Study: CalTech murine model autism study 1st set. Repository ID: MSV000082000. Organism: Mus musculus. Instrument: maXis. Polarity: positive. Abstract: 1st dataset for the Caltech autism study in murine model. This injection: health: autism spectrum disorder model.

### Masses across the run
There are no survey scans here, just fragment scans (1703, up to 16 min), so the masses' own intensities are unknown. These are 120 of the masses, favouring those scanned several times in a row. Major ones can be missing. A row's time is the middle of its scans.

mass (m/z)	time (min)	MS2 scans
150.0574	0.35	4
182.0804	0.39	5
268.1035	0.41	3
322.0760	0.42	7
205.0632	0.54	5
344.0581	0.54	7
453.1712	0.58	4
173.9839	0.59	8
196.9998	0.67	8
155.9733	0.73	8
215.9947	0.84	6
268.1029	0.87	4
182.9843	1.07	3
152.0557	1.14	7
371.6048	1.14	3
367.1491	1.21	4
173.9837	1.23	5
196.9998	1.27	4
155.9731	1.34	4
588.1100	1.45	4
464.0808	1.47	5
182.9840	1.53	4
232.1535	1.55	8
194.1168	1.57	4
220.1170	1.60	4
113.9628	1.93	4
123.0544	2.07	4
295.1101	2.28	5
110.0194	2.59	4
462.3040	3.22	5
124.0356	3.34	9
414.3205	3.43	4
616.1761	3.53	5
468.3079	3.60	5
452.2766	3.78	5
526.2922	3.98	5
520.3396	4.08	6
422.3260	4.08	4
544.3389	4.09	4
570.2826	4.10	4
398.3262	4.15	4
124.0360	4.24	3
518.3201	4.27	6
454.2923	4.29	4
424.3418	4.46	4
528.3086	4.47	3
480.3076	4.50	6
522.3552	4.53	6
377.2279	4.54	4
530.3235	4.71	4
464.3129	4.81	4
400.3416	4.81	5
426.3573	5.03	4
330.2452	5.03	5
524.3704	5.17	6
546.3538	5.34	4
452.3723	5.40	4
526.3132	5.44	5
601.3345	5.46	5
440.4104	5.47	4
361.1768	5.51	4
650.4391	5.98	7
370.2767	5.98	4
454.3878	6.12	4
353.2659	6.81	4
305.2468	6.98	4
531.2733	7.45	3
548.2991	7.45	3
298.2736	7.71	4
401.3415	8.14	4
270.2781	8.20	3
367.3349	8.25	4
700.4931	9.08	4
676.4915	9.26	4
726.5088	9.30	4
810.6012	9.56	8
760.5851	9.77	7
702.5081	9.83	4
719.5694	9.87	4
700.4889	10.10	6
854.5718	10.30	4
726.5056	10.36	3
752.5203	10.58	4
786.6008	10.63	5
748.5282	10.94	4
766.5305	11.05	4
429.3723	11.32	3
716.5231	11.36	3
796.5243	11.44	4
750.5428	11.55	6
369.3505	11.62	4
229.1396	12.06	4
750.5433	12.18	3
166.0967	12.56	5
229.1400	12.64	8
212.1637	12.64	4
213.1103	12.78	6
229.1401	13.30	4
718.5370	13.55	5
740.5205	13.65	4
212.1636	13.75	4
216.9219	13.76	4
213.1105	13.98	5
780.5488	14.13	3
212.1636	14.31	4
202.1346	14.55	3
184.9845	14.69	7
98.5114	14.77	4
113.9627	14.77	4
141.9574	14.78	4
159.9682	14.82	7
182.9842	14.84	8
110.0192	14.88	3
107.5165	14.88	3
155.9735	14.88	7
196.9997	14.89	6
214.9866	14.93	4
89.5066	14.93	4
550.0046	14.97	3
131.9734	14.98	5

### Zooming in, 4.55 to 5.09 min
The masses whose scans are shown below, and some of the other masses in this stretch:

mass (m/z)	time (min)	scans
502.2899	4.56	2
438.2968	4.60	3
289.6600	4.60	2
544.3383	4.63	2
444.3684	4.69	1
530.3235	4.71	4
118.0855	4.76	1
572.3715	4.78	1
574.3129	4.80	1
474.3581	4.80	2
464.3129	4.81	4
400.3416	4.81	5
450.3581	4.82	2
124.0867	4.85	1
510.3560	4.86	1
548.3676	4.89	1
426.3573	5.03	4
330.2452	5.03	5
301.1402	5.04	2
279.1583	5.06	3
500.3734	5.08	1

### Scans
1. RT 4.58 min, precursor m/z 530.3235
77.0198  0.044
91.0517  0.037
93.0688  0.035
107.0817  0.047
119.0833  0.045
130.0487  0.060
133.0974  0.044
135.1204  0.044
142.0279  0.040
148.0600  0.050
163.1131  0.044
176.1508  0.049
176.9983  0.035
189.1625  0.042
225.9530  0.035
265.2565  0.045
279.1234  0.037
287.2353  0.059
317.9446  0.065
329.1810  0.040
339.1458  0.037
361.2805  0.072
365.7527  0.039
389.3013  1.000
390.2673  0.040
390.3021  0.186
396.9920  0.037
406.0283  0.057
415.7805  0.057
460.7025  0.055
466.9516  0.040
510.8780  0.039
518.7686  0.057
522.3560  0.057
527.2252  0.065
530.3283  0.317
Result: Fragments are those of a lysophosphatidylethanolamine. Mass fits LPE 22:4, C27H48NO7P, as [M+H]+.
Peak assignments: 389.3013 C25H41O3+; 287.2353 C20H31O+; 189.1625 C14H21+; 148.0600 C5H10NO4+; 130.0487 C5H8NO3+

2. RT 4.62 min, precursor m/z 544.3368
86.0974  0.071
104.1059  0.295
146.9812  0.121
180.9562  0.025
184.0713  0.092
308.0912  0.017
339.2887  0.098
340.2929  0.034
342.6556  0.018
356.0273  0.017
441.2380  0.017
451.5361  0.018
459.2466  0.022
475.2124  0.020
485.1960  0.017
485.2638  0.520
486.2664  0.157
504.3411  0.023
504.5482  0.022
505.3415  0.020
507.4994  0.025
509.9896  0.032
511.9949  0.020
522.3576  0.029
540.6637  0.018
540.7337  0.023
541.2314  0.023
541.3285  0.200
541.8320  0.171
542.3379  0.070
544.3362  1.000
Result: Ion C26H52NNaO7P+, likely [M+Na]+ of C26H52NO7P; structure open. (p = 0.95). Class: Glycerophospholipids.
Peak assignments: 544.3362 C26H52NNaO7P+ precursor; 485.2638 C23H43NaO7P+ (C3H9N lost); 459.2466 C21H41NaO7P+ (C5H11N lost); 339.2887 C21H39O3+; 146.9812 C2H5NaO4P+; 104.1059 C5H14NO+

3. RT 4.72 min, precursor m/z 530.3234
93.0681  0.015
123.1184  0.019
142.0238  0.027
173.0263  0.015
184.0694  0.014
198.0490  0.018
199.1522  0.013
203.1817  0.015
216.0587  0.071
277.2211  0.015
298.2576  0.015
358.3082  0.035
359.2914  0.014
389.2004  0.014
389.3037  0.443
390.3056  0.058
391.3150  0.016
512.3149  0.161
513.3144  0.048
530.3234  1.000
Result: Level 3: LPE 22:4 | C27H48NO7P | [M+H]+.
Peak assignments: 530.3234 C27H49NO7P+ precursor; 389.3037 C25H41O3+; 358.3082 C24H40NO+

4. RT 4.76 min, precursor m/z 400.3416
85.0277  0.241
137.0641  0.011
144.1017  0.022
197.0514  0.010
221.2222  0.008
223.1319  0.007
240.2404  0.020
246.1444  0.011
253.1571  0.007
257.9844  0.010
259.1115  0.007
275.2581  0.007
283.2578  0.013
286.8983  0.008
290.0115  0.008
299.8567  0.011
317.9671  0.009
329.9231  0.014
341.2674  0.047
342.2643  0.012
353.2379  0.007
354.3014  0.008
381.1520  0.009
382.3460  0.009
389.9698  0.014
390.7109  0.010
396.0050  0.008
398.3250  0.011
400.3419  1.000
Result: acylcarnitine; CAR 16:0; C23H45NO4; [M+H]+.
Peak assignments: 400.3419 C23H46NO4+ precursor; 342.2643 C19H36NO4+ (C4H10 lost); 341.2674 C20H37O4+ (C3H9N lost); 144.1017 C7H14NO2+; 85.0277 C4H5O2+

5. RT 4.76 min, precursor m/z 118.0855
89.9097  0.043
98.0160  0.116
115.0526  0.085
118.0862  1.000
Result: Tentative composition C5H12NO2+.

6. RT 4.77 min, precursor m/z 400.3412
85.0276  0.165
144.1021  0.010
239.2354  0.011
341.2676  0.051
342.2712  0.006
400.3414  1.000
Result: Lipid: CAR 16:0 (C23H45NO4, [M+H]+). Branching and the place of the chain on the backbone are not determined.
Peak assignments: 400.3414 C23H46NO4+ precursor; 341.2676 C20H37O4+ (C3H9N lost); 239.2354 C16H31O+; 144.1021 C7H14NO2+; 85.0276 C4H5O2+

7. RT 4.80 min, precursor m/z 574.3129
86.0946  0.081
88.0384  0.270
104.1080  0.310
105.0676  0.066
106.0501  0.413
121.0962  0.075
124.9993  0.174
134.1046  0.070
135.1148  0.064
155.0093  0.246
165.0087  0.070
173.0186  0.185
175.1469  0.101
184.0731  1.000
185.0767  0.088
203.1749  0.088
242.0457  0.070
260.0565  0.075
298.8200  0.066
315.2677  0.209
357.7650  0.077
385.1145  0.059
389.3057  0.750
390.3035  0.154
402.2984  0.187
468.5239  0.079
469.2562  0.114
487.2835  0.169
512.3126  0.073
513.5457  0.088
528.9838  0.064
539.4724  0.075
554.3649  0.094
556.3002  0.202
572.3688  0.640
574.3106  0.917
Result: Lipid LPS 22:4 (C28H48NO9P, [M+H]+); chains and positions are not fixed. (p = 0.92).
Peak assignments: 574.3106 C28H49NO9P+ precursor; 556.3002 C28H47NO8P+ (H2O lost); 512.3126 C27H47NO6P+ (CH2O3 lost); 402.2984 C25H40NO3+; 389.3057 C25H41O3+; 315.2677 C22H35O+; 184.0731 C5H15NO4P+; 175.1469 C13H19+; 155.0093 C3H8O5P+; 124.9993 C2H6O4P+; 106.0501 C3H8NO3+; 88.0384 C3H6NO2+

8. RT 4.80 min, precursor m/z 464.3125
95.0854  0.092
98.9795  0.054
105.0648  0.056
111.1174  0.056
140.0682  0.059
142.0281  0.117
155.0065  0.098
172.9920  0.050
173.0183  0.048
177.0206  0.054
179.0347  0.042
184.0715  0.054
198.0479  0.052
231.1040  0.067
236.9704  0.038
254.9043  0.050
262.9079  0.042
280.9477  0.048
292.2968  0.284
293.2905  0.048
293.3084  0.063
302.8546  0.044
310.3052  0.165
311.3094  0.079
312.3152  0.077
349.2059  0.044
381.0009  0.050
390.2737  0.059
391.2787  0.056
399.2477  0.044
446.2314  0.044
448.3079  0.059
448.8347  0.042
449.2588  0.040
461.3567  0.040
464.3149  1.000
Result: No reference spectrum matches. Formula: undetermined. Low-mass fragments fit 105.0648 C3H9N2O2+, 95.0854 C7H11+.

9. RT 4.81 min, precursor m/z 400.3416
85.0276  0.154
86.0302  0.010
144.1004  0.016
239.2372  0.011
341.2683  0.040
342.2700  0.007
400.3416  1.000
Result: CAR 16:0, C23H45NO4, [M+H]+; acylcarnitine by its class-specific fragments.
Peak assignments: 400.3416 C23H46NO4+ precursor; 341.2683 C20H37O4+ (C3H9N lost); 239.2372 C16H31O+; 144.1004 C7H14NO2+; 85.0276 C4H5O2+

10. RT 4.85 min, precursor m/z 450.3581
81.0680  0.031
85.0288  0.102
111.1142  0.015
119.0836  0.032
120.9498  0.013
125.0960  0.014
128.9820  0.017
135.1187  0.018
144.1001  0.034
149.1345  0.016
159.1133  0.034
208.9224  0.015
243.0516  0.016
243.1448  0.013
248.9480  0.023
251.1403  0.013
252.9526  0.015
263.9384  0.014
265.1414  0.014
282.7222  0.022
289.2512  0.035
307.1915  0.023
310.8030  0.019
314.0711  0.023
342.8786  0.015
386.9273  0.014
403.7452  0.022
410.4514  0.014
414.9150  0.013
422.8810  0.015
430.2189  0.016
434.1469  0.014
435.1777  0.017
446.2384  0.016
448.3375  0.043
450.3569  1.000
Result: Tentative composition C27H48NO4+.

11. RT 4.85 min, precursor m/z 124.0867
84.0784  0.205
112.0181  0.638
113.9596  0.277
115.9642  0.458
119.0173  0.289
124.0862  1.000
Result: Tentative composition C6H10N3+. A better scan would help confirm this.

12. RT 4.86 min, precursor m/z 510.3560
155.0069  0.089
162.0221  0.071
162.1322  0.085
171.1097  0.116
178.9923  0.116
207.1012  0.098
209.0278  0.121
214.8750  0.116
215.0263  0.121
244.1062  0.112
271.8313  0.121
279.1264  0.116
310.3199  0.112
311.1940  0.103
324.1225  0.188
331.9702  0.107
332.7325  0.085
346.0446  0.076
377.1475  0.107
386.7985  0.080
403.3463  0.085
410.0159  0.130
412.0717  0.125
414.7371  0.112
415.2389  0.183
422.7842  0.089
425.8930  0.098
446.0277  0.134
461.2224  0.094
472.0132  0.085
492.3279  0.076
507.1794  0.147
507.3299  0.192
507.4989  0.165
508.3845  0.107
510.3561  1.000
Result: Tentative composition C25H53NO7P+. A better scan would help confirm this.

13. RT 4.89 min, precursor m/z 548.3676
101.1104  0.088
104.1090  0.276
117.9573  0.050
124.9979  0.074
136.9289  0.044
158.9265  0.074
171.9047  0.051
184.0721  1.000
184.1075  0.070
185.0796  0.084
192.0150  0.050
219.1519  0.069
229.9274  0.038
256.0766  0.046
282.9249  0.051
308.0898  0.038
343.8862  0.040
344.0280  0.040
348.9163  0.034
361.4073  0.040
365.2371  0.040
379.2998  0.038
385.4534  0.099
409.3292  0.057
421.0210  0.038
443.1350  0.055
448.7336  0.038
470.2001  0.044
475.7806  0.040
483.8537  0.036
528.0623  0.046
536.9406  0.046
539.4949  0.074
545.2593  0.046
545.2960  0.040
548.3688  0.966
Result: A weak lead: LPC 20:2, C28H54NO7P, [M+H]+. (p = 0.64).
Peak assignments: 548.3688 C28H55NO7P+ precursor; 409.3292 C25H45O4+; 185.0796 C9H13O4+; 184.0721 C5H15NO4P+

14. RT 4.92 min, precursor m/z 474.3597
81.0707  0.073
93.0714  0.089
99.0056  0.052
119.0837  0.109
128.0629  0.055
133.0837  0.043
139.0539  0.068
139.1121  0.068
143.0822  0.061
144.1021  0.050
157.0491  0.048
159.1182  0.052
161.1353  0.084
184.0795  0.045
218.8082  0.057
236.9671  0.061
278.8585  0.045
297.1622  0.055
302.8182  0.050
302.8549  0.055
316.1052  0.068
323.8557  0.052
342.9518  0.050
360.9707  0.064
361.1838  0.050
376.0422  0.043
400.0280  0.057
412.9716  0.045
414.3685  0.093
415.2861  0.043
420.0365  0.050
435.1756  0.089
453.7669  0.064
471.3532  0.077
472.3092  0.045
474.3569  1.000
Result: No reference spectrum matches. Formula: undetermined. Losses from the precursor: C3H9N to 415.2861. Low-mass fragments fit 144.1021 C7H14NO2+, 139.1121 C9H15O+.

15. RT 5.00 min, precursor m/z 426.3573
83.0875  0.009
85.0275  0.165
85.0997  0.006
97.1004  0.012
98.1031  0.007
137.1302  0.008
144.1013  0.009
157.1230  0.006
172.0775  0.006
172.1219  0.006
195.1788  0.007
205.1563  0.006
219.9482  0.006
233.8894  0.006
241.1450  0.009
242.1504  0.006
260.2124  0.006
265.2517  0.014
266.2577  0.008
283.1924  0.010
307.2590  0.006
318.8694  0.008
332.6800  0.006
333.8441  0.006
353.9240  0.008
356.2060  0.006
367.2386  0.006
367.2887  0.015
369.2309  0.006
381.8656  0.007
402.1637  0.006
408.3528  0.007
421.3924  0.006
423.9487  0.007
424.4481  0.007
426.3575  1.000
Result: Ion formula C25H48NO4+; adduct and structure open. (p = 0.99). Class: Fatty Acyls.
Peak assignments: 426.3575 C25H48NO4+ precursor; 265.2517 C18H33O+; 144.1013 C7H14NO2+; 97.1004 C7H13+; 85.0275 C4H5O2+

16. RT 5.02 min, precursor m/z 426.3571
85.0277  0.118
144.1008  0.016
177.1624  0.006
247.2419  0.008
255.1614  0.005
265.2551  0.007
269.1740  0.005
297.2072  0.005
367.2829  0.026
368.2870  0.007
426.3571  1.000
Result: Ion formula C25H48NO4+; adduct and structure open. (p = 1.00). Class: Fatty Acyls.
Peak assignments: 426.3571 C25H48NO4+ precursor; 367.2829 C22H39O4+ (C3H9N lost); 269.1740 C15H25O4+; 247.2419 C18H31+; 177.1624 C13H21+; 144.1008 C7H14NO2+; 85.0277 C4H5O2+

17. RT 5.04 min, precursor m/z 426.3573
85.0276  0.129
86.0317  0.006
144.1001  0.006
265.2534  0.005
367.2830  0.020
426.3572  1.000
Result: Fragments are those of a acylcarnitine. Mass fits CAR 18:1, C25H47NO4, as [M+H]+. Double-bond position and branching are not determined.
Peak assignments: 426.3572 C25H48NO4+ precursor; 367.2830 C22H39O4+ (C3H9N lost); 85.0276 C4H5O2+

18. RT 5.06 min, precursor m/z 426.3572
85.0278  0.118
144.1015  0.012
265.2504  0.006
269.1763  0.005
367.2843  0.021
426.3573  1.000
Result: Fragments are those of a acylcarnitine. Mass fits CAR 18:1, C25H47NO4, as [M+H]+. The chain is known only by its carbons and double bonds.
Peak assignments: 426.3573 C25H48NO4+ precursor; 367.2843 C22H39O4+ (C3H9N lost); 265.2504 C18H33O+; 144.1015 C7H14NO2+; 85.0278 C4H5O2+

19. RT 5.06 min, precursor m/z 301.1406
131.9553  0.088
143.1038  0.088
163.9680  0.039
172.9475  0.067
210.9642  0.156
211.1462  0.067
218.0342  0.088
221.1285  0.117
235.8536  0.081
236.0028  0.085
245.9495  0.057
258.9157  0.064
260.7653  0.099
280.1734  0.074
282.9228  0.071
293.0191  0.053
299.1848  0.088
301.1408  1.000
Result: Tentative composition C16H22NaO4+.

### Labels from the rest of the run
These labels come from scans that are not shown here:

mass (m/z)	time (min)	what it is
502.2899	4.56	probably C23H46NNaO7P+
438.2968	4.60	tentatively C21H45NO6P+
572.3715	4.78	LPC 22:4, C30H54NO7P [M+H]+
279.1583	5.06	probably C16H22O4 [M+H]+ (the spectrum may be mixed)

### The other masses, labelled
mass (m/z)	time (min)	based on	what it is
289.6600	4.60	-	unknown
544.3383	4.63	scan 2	probably C26H52NO7P [M+Na]+
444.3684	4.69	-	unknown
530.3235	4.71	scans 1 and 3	LPE 22:4, C27H48NO7P [M+H]+
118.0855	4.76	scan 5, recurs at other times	tentatively C5H12NO2+ (perhaps background, or a peak's tail)
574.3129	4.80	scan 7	LPS 22:4, C28H48NO9P [M+H]+
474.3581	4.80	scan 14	unknown
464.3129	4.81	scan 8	unknown
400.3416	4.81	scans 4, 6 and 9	CAR 16:0, C23H45NO4 [M+H]+
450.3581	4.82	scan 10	tentatively C27H48NO4+
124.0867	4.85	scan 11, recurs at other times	tentatively C6H10N3+ (perhaps background, or a peak's tail)
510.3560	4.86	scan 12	tentatively C25H53NO7P+
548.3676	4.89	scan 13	tentatively LPC 20:2, C28H54NO7P [M+H]+
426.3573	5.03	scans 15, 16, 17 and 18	CAR 18:1, C25H47NO4 [M+H]+
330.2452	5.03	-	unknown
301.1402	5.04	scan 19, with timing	probably [M+Na]+ of the molecule that gives 279.1583 (C16H22O4)
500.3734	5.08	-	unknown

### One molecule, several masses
- At 5.06 min, 2 masses probably come from one molecule, C16H22O4: 279.1583 [M+H]+ and 301.1402 [M+Na]+.